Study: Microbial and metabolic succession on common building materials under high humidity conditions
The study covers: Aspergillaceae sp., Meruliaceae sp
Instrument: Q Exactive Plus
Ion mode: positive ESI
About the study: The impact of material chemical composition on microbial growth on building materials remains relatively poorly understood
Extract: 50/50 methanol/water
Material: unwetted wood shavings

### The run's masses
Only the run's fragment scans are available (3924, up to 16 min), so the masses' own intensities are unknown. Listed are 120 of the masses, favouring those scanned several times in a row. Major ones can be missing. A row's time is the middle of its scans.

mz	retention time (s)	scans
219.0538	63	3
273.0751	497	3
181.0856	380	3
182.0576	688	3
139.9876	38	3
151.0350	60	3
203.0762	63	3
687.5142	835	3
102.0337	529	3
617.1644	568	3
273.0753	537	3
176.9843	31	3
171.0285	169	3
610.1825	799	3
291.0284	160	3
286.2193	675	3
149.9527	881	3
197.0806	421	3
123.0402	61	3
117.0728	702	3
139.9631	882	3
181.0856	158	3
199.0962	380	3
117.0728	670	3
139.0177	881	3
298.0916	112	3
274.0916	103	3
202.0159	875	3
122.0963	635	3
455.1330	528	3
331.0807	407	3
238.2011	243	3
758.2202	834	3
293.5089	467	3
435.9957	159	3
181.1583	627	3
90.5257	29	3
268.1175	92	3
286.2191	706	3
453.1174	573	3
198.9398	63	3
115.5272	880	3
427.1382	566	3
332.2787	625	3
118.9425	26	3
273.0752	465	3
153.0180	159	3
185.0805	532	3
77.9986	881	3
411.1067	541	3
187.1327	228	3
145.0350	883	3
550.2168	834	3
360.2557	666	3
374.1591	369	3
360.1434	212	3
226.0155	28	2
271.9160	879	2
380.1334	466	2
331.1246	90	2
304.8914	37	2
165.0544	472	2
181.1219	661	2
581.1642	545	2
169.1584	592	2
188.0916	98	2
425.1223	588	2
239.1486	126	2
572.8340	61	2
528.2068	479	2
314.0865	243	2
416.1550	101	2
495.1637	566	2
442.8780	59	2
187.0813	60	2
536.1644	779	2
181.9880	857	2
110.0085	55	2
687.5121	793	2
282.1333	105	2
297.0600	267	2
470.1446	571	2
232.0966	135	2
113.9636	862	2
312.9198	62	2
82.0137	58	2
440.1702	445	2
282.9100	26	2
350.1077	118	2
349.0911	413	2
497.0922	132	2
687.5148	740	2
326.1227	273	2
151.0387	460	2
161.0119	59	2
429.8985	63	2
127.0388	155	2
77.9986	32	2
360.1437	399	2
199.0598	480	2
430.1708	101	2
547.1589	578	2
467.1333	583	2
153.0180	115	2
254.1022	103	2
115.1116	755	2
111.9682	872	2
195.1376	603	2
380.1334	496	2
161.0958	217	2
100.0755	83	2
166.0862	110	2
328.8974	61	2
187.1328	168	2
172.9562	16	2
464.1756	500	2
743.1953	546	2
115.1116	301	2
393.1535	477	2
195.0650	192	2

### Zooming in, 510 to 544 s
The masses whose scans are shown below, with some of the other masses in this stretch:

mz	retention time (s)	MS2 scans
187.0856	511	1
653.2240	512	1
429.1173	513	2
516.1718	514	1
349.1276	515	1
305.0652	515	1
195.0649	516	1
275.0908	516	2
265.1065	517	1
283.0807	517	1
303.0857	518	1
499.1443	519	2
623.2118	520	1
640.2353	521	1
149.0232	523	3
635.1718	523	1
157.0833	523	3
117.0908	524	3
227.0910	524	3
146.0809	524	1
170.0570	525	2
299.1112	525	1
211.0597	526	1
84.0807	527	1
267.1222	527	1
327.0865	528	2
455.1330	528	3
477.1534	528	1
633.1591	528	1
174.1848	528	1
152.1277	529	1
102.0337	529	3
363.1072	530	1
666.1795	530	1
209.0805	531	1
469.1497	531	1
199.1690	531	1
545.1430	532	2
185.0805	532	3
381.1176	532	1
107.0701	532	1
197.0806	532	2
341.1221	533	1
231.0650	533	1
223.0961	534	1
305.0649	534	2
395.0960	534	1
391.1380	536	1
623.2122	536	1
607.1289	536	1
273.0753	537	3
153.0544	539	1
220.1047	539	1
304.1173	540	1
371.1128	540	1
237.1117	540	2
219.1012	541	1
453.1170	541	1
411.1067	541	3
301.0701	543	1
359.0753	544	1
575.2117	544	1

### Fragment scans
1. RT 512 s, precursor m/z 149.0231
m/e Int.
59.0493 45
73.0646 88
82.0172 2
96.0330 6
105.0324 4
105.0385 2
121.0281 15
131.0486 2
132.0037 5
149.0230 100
The ion is C8H5O3+. Possibly formed in the source. Much of the strong signal is not assigned to this ion.

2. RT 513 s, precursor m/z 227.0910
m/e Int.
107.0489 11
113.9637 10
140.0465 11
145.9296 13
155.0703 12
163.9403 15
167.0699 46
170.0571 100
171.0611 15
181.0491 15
C11H15O5+; most likely C11H14O5 as [M+H]+. No structure assigned. Confidence 0.98.
Annotated peaks: 107.0489: C7H7O+ loss of C4H8O4 | 140.0465: C7H8O3+• | 155.0703: C8H11O3+ loss of C3H4O2 | 167.0699: C9H11O3+ loss of C2H4O2 | 170.0571: C8H10O4+• | 181.0491: C9H9O4+ loss of C2H6O

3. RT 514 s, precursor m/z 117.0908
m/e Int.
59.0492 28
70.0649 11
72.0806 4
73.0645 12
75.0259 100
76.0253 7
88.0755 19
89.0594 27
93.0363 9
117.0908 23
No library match. No formula scored well. Neutral losses: C2H4 to 89.0594. Fragments with one fitting formula: 89.0594 C4H9O2+, 88.0755 C4H10NO+, 73.0645 C4H9O+, 70.0649 C4H8N+, 59.0492 C3H7O+. Commonly read as 89.0594 (polyethylene glycol unit), though other structures fit.

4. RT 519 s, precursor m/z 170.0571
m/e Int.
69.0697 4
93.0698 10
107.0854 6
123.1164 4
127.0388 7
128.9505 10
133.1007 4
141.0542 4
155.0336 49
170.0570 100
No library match. Candidate ion formulas, none certain: C4H13NO4P+ 0.13. Fragments with one fitting formula: 127.0388 C6H7O3+, 93.0698 C7H9+.

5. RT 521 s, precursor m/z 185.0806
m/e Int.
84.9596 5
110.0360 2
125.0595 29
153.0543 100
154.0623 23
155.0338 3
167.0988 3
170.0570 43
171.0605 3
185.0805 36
[M+H]+ of 3,4,5-Trimethoxyphenol (C9H12O4); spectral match. COc1cc(O)cc(OC)c1OC.
Annotated peaks: 125.0595: C7H9O2+ loss of C2H4O2 | 153.0543: C8H9O3+ loss of CH4O | 154.0623: C8H10O3+• | 155.0338: C7H7O4+ loss of C2H6 | 170.0570: C8H10O4+• | 185.0805: precursor

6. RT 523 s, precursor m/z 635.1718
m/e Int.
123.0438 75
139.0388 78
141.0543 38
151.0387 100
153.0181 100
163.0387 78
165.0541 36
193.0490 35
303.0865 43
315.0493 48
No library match. Candidate ion formulas, none certain: C28H31N2O15+ 0.61. Assuming C28H31N2O15+: assigned ions: 315.0493 C16H11O7+, 303.0865 C16H15O6+, 193.0490 C10H9O4+, 165.0541 C9H9O3+, 163.0387 C9H7O3+, 153.0181 C7H5O4+, 151.0387 C8H7O3+, 141.0543 C7H9O3+, 139.0388 C7H7O3+, 123.0438 C7H7O2+.

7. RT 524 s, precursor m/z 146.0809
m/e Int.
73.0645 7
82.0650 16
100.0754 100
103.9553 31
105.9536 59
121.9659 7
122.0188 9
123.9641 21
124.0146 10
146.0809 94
C6H12NO3+; most likely C6H11NO3 as [M+H]+. No structure assigned.

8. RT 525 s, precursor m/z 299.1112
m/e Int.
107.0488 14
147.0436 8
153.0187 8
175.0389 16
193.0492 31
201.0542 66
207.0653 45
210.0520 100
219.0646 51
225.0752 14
C14H19O7+; most likely C14H18O7 as [M+H]+. No structure assigned. Confidence 0.80.
Possible structures for C14H18O7 [M+H]+ (probability): COc1cc(C=CC(=O)O)cc(OC)c1OCC(O)CO (in silico), p=0.05 | COc1cc(C=CC(=O)O)cc(OC)c1OC(CO)CO (in silico), p=0.05 | not listed, p=0.90
Annotated peaks: 107.0488: C7H7O+ loss of C7H12O6 | 147.0436: C9H7O2+ loss of C5H12O5 | 153.0187: C7H5O4+ loss of C7H14O3 | 193.0492: C10H9O4+ loss of C4H10O3 | 201.0542: C12H9O3+ | 207.0653: C11H11O4+ loss of C3H8O3 | 210.0520: C10H10O5+• | 219.0646: C12H11O4+ | 225.0752: C11H13O5+ loss of C3H6O2

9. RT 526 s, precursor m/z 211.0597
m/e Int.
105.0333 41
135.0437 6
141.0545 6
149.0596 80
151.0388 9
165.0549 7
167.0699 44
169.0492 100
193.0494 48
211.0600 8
[M+H]+ of C10H10O5; a weak lead is Hydroxyferulic acid, COc1cc(C=CC(=O)O)cc(O)c1O or something close to it. Confidence 0.51. Class: Cinnamic acids and derivatives.
Possible structures for C10H10O5 [M+H]+ (probability): Hydroxyferulic acid, COc1cc(C=CC(=O)O)cc(O)c1O, p=0.48 | not listed, p=0.52
Annotated peaks: 105.0333: C7H5O+ loss of C3H6O4 | 135.0437: C8H7O2+ loss of C2H4O3 | 141.0545: C7H9O3+ loss of C3H2O2 | 149.0596: C9H9O2+ loss of CH2O3 | 151.0388: C8H7O3+ loss of C2H4O2 | 165.0549: C9H9O3+ loss of CH2O2 | 167.0699: C9H11O3+ loss of CO2 | 169.0492: C8H9O4+ loss of C2H2O | 193.0494: C10H9O4+ loss of H2O | 211.0600: precursor

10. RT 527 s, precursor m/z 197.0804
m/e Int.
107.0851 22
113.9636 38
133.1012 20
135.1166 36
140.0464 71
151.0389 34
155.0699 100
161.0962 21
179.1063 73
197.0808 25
C10H13O4+; most likely C10H12O4 as [M+H]+. No structure assigned. Confidence 0.80.
Annotated peaks: 107.0851: C8H11+ loss of C2H2O4 | 140.0464: C7H8O3+• | 151.0389: C8H7O3+ loss of C2H6O | 155.0699: C8H11O3+ loss of C2H2O | 197.0808: precursor

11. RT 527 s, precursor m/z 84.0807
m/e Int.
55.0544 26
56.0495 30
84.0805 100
C5H10N+; most likely C5H9N as [M+H]+. No structure assigned. Confidence 0.81.
Possible structures for C5H9N [M+H]+ (probability): 1,2,3,6-Tetrahydropyridine, C1=CCNCC1, p=0.14 | 2-methyl-1-pyrroline, CC1=NCCC1, p=0.03 | not listed, p=0.83
Annotated peaks: 55.0544: C4H7+ loss of CH3N | 56.0495: C3H6N+ loss of C2H4 | 84.0805: precursor

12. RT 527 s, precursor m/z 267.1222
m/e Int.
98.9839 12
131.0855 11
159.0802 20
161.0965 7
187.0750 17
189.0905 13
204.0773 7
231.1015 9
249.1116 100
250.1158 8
C14H19O5+; most likely C14H18O5 as [M+H]+. No structure assigned. Confidence 0.95.
Annotated peaks: 131.0855: C10H11+ loss of C4H8O5 | 159.0802: C11H11O+ loss of C3H8O4 | 161.0965: C11H13O+ loss of C3H6O4 | 187.0750: C12H11O2+ | 189.0905: C12H13O2+ loss of C2H6O3 | 231.1015: C14H15O3+ loss of 2 H2O | 249.1116: C14H17O4+ loss of H2O

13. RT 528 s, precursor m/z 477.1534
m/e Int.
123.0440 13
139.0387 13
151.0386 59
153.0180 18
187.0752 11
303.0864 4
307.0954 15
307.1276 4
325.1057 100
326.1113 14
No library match. Candidate ion formulas, none certain: C19H29N2O10S+ 0.13. Fragments with one fitting formula: 139.0387 C7H7O3+, 123.0440 C7H7O2+.

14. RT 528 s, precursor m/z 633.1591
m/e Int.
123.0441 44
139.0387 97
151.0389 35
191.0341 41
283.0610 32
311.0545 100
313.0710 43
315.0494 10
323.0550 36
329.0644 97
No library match. No formula scored well. Fragments with one fitting formula: 139.0387 C7H7O3+, 123.0441 C7H7O2+.

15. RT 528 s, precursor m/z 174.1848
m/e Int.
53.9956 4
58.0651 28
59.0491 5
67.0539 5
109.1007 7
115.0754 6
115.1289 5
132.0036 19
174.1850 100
C10H24NO+; most likely C10H23NO as [M+H]+. No structure assigned.

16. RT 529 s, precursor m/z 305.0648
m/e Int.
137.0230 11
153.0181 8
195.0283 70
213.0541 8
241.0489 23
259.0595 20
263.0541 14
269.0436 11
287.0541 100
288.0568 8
C15H13O7+; most likely C15H12O7 as [M+H]+. No structure assigned. Confidence 0.91.
Possible structures for C15H12O7 [M+H]+ (probability): Taxifolin, O=C1c2c(O)cc(O)cc2OC(c2ccc(O)c(O)c2)C1O, p=0.12 | 2-(3,4-dihydroxyphenyl)-2H-chromene-3,5,6,7-tetrol, OC1=Cc2c(cc(O)c(O)c2O)OC1c1ccc(O)c(O)c1, p=0.04 | not listed, p=0.84
Annotated peaks: 137.0230: C7H5O3+ loss of C8H8O4 | 153.0181: C7H5O4+ loss of C8H8O3 | 195.0283: C9H7O5+ loss of C6H6O2 | 213.0541: C13H9O3+ loss of C2H4O4 | 241.0489: C14H9O4+ loss of CH2O2 + H2O | 259.0595: C14H11O5+ loss of CH2O2 | 263.0541: C13H11O6+ loss of C2H2O | 269.0436: C15H9O5+ loss of 2 H2O | 287.0541: C15H11O6+ loss of H2O

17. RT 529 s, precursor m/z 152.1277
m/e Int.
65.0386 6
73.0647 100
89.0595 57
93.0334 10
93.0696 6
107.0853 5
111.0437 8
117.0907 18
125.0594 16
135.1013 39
[M+NH4]+ of C6H14O3; best candidate, uncertain: 2-(2-Ethoxyethoxy)ethanol, CCOCCOCCO. Confidence 0.54.
Possible structures for C6H14O3 [M+NH4]+ (probability): 2-(2-Ethoxyethoxy)ethanol, CCOCCOCCO, p=0.54 | not listed, p=0.46
Annotated peaks: 65.0386: C5H5+ | 73.0647: C4H9O+ | 89.0595: C4H9O2+ | 117.0907: C6H13O2+ loss of H2O + NH3 | 135.1013: C6H15O3+ loss of NH3

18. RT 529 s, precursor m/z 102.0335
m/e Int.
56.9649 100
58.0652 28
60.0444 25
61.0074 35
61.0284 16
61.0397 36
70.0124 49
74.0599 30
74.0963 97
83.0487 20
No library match. No formula scored well.

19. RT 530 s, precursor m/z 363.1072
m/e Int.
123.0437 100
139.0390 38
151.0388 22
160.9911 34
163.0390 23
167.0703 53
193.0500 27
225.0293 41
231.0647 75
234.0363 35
Tentative composition C18H19O8+. Confidence 0.81.
Possible structures for C18H18O8 [M+H]+ (probability): CCOC(=O)OC1Cc2c(O)cc(O)cc2OC1c1ccc(O)c(O)c1, p=0.07 | O=C(O)OCCC1Cc2c(O)cc(O)cc2OC1c1ccc(O)c(O)c1, p=0.05 | not listed, p=0.88
Annotated peaks: 123.0437: C7H7O2+ | 139.0390: C7H7O3+ | 151.0388: C8H7O3+ | 163.0390: C9H7O3+ | 167.0703: C9H11O3+ loss of C9H8O5 | 193.0500: C10H9O4+ loss of C8H10O4 | 231.0647: C13H11O4+ loss of C5H8O4 | 234.0363: C8H10O8+•

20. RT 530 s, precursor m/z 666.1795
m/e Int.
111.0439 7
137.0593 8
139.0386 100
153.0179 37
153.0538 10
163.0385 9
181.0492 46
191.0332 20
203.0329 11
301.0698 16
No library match. Candidate ion formulas, none certain: C33H32NO14+ 0.16. Fragments with one fitting formula: 139.0386 C7H7O3+, 111.0439 C6H7O2+.

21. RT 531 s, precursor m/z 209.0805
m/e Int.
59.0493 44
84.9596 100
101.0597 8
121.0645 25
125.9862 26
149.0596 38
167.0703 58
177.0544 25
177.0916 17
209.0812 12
The ion is C11H13O4+. Confidence 1.00.
Annotated peaks: 59.0493: C3H7O+ loss of C8H6O3 | 101.0597: C5H9O2+ loss of C6H4O2 | 121.0645: C8H9O+ loss of C3H4O3 | 149.0596: C9H9O2+ loss of C2H4O2 | 167.0703: C9H11O3+ loss of C2H2O | 177.0544: C10H9O3+ loss of CH4O | 209.0812: precursor

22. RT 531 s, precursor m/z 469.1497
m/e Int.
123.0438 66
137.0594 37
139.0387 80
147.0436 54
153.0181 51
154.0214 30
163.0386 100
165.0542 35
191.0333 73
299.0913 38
C25H25O9+; most likely C25H24O9 as [M+H]+. No structure assigned. Confidence 0.93. Class: Flavonoids.
Annotated peaks: 123.0438: C7H7O2+ | 137.0594: C8H9O2+ | 139.0387: C7H7O3+ | 147.0436: C9H7O2+ | 153.0181: C7H5O4+ | 163.0386: C9H7O3+ | 165.0542: C9H9O3+ | 191.0333: C10H7O4+ | 299.0913: C17H15O5+ loss of C8H10O4

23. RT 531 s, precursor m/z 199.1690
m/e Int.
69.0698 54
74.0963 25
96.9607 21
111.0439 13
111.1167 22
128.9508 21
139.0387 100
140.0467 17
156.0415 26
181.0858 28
C12H23O2+; most likely C12H22O2 as [M+H]+. No structure assigned. Much of the strong signal is not assigned to this ion.

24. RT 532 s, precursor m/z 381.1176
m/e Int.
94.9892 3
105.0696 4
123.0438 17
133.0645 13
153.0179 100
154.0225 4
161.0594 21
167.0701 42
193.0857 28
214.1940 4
Tentative composition C18H21O9+. Confidence 0.73.
Annotated peaks: 105.0696: C8H9+ | 123.0438: C7H7O2+ | 133.0645: C9H9O+ | 153.0179: C7H5O4+ | 161.0594: C10H9O2+ | 167.0701: C9H11O3+ | 193.0857: C11H13O3+ loss of C7H8O6

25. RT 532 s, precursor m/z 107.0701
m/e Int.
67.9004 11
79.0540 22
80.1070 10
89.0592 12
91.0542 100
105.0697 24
The ion is C4H11O3+. Much of the strong signal is not assigned to this ion.

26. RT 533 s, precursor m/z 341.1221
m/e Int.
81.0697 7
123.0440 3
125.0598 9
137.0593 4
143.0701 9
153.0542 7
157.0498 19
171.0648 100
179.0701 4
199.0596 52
Possibly a dimer of the ion at 171.0648. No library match. Candidate ion formulas, none certain: C16H21O8+ 0.79. Top candidate: [M+H]+ of C16H20O8. Assuming C16H21O8+: peaks explained: 199.0596 C9H11O5+, 179.0701 C10H11O3+, 171.0648 C8H11O4+, 157.0498 C7H9O4+, 153.0542 C8H9O3+, 143.0701 C7H11O3+, 137.0593 C8H9O2+, 125.0598 C7H9O2+, 81.0697 C6H9+.

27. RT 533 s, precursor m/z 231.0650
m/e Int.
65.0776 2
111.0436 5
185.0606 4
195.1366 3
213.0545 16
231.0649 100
C13H11O4+; most likely C13H10O4 as [M+H]+. No structure assigned. Confidence 0.84.
Annotated peaks: 111.0436: C6H7O2+ loss of C7H4O2 | 213.0545: C13H9O3+ loss of H2O | 231.0649: precursor

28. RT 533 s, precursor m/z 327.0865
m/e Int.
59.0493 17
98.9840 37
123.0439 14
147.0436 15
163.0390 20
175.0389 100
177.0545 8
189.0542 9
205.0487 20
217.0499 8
The ion is C18H15O6+. Confidence 1.00.
Annotated peaks: 59.0493: C3H7O+ | 123.0439: C7H7O2+ | 147.0436: C9H7O2+ loss of C9H8O4 | 163.0390: C9H7O3+ loss of C9H8O3 | 175.0389: C10H7O3+ loss of C8H8O3 | 177.0545: C10H9O3+ loss of C8H6O3 | 189.0542: C11H9O3+ loss of C7H6O3 | 205.0487: C11H9O4+ loss of C7H6O2 | 217.0499: C12H9O4+ loss of C6H6O2

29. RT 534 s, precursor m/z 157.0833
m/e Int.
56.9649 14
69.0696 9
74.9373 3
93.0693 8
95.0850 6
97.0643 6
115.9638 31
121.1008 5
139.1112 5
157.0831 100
Tentative composition C6H14NaO3+. A better scan would help confirm this.

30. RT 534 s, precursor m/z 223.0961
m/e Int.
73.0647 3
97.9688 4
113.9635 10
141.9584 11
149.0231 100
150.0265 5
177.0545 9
[M+H]+ of C12H14O4; best candidate, uncertain: Diethyl phthalate, CCOC(=O)c1ccccc1C(=O)OCC. Confidence 0.63.
Possible structures for C12H14O4 [M+H]+ (probability): Diethyl phthalate, CCOC(=O)c1ccccc1C(=O)OCC, p=0.63 | not listed, p=0.37
Annotated peaks: 149.0231: C8H5O3+ loss of C4H10O | 177.0545: C10H9O3+ loss of C2H6O

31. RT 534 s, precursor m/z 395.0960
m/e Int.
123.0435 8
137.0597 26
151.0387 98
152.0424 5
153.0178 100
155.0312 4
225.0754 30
Tentative composition C18H19O10+. Confidence 0.73.
Possible structures for C18H18O10 [M+H]+ (probability): O=C(OCCCCOC(=O)c1cc(O)c(O)c(O)c1)c1cc(O)c(O)c(O)c1, p=0.20 | Cc1cc(C(=O)OCC(O)COC(=O)c2cc(O)c(O)c(O)c2)cc(O)c1O, p=0.05 | not listed, p=0.75
Annotated peaks: 123.0435: C7H7O2+ | 137.0597: C8H9O2+ | 151.0387: C8H7O3+ | 153.0178: C7H5O4+ | 225.0754: C11H13O5+ loss of C7H6O5

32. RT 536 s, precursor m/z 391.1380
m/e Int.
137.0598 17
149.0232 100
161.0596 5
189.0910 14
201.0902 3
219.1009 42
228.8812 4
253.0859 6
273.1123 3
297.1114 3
C20H23O8+; most likely C20H22O8 as [M+H]+. No structure assigned. Confidence 0.83.
Annotated peaks: 137.0598: C8H9O2+ | 149.0232: C8H5O3+ | 161.0596: C10H9O2+ | 189.0910: C12H13O2+ | 219.1009: C13H15O3+ loss of C7H8O5 | 253.0859: C16H13O3+ loss of C4H10O5

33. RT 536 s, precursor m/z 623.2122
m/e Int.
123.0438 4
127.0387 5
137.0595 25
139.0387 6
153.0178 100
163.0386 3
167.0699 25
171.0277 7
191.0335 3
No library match. Candidate ion formulas, none certain: C33H35O12+ 0.66. Top candidate: [M+H]+ of C33H34O12. Assuming C33H35O12+: fragment formulas: 171.0277 C7H7O5+, 167.0699 C9H11O3+, 153.0178 C7H5O4+, 139.0387 C7H7O3+, 137.0595 C8H9O2+, 127.0387 C6H7O3+.

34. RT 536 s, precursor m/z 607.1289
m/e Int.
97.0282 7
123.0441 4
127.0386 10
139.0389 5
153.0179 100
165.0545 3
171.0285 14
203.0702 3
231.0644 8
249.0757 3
Tentative composition C27H27O16+. Confidence 0.81.
Annotated peaks: 97.0282: C5H5O2+ | 127.0386: C6H7O3+ | 139.0389: C7H7O3+ | 153.0179: C7H5O4+ | 171.0285: C7H7O5+ | 231.0644: C13H11O4+

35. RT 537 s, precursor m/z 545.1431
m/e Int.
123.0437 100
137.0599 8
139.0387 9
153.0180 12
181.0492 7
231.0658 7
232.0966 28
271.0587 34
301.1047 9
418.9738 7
Tentative composition C30H25O10+. Confidence 0.81.
Annotated peaks: 123.0437: C7H7O2+ | 137.0599: C8H9O2+ | 139.0387: C7H7O3+ | 153.0180: C7H5O4+ | 181.0492: C9H9O4+ | 231.0658: C13H11O4+ | 271.0587: C15H11O5+

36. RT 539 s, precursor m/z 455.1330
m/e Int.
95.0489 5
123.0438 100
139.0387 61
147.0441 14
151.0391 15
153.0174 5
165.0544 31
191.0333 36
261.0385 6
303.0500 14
C24H23O9+; most likely C24H22O9 as [M+H]+. No structure assigned. Confidence 0.98.
Annotated peaks: 95.0489: C6H7O+ | 123.0438: C7H7O2+ | 139.0387: C7H7O3+ | 147.0441: C9H7O2+ | 151.0391: C8H7O3+ | 153.0174: C7H5O4+ | 165.0544: C9H9O3+ | 191.0333: C10H7O4+ | 261.0385: C13H9O6+ loss of C11H14O3 | 303.0500: C15H11O7+ loss of C9H12O2

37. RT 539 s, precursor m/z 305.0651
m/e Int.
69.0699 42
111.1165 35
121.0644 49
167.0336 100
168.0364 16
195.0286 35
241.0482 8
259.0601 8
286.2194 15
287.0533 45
C15H13O7+; most likely C15H12O7 as [M+H]+. No structure assigned. Confidence 0.72.
Annotated peaks: 121.0644: C8H9O+ loss of C7H4O6 | 167.0336: C8H7O4+ loss of C7H6O3 | 195.0286: C9H7O5+ loss of C6H6O2 | 241.0482: C14H9O4+ loss of CH2O2 + H2O | 259.0601: C14H11O5+ loss of CH2O2 | 287.0533: C15H11O6+ loss of H2O

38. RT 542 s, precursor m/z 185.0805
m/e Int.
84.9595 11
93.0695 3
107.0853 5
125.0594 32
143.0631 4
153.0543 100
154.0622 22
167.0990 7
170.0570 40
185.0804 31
[M+H]+ of C9H12O4. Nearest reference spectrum 3,4,5-Trimethoxyphenol, COc1cc(O)cc(OC)c1OC; the fit is partial, so an isomer is as likely.
Annotated peaks: 125.0594: C7H9O2+ loss of C2H4O2 | 153.0543: C8H9O3+ loss of CH4O | 154.0622: C8H10O3+• | 170.0570: C8H10O4+• | 185.0804: precursor

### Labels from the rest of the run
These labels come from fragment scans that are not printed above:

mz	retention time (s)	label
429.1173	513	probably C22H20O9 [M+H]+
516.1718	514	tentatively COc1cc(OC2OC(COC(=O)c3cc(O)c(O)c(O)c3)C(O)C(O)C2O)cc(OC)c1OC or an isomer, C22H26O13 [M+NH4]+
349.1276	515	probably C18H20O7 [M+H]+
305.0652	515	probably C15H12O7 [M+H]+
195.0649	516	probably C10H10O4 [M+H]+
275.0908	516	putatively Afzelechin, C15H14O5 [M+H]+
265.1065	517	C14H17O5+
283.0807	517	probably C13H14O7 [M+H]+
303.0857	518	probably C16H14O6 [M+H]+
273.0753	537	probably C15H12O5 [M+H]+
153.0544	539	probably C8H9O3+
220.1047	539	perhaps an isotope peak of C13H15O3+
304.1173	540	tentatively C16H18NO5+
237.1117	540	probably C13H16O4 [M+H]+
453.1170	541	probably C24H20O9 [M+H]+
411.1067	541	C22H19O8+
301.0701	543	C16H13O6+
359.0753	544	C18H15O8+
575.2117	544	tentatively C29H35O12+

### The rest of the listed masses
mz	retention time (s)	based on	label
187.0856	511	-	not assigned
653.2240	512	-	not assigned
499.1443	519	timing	probably [M+H]+ of the molecule that gives 516.1718 (C22H26O13)
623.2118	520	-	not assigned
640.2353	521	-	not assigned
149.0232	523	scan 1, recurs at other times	probably C8H5O3+ (the spectrum may be mixed) (perhaps background, or a peak's tail)
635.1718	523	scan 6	not assigned
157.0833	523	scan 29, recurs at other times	tentatively C6H14NaO3+ (perhaps background, or a peak's tail)
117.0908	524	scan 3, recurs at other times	not assigned (perhaps background, or a peak's tail)
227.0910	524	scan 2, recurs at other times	probably C11H14O5 [M+H]+ (perhaps background, or a peak's tail)
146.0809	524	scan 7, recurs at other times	probably C6H11NO3 [M+H]+ (perhaps background, or a peak's tail)
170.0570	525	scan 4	not assigned
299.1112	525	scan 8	probably C14H18O7 [M+H]+
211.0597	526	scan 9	tentatively Hydroxyferulic acid or an isomer, C10H10O5 [M+H]+
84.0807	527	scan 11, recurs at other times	probably C5H9N [M+H]+ (perhaps background, or a peak's tail)
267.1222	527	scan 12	probably C14H18O5 [M+H]+
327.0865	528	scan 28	C18H15O6+
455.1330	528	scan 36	probably C24H22O9 [M+H]+
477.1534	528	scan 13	not assigned
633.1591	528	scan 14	not assigned
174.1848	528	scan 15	probably C10H23NO [M+H]+
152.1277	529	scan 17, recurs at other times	tentatively 2-(2-Ethoxyethoxy)ethanol, C6H14O3 [M+NH4]+, usually a lab contaminant (perhaps background, or a peak's tail)
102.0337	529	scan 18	not assigned
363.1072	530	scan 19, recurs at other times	tentatively C18H19O8+ (perhaps background, or a peak's tail)
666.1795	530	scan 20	not assigned
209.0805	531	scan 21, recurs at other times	C11H13O4+ (perhaps background, or a peak's tail)
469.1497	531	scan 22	probably C25H24O9 [M+H]+
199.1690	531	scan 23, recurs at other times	probably C12H22O2 [M+H]+ (the spectrum may be mixed) (perhaps background, or a peak's tail)
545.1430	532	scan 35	tentatively C30H25O10+
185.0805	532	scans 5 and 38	putatively 3,4,5-Trimethoxyphenol, C9H12O4 [M+H]+
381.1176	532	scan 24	tentatively C18H21O9+
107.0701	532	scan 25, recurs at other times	probably C4H11O3+ (the spectrum may be mixed) (perhaps background, or a peak's tail)
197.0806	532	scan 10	probably C10H12O4 [M+H]+
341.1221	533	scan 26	not assigned
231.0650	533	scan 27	probably C13H10O4 [M+H]+
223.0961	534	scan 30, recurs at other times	tentatively Diethyl phthalate, C12H14O4 [M+H]+, usually a lab contaminant (perhaps background, or a peak's tail)
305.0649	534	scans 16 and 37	probably C15H12O7 [M+H]+
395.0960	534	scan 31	tentatively C18H19O10+
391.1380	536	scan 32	probably C20H22O8 [M+H]+
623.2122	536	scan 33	not assigned
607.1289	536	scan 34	tentatively C27H27O16+
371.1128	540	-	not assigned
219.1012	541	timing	probably [M+H-H2O]+ of the molecule that gives 237.1117 (C13H16O4)

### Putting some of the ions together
- At 514 s, 2 masses probably come from one molecule, tentatively COc1cc(OC2OC(COC(=O)c3cc(O)c(O)c(O)c3)C(O)C(O)C2O)cc(OC)c1OC or an isomer (C22H26O13): 516.1718 [M+NH4]+ and 499.1443 [M+H]+.
- At 540 s, 2 masses probably come from one molecule, C13H16O4: 237.1117 [M+H]+ and 219.1012 [M+H-H2O]+.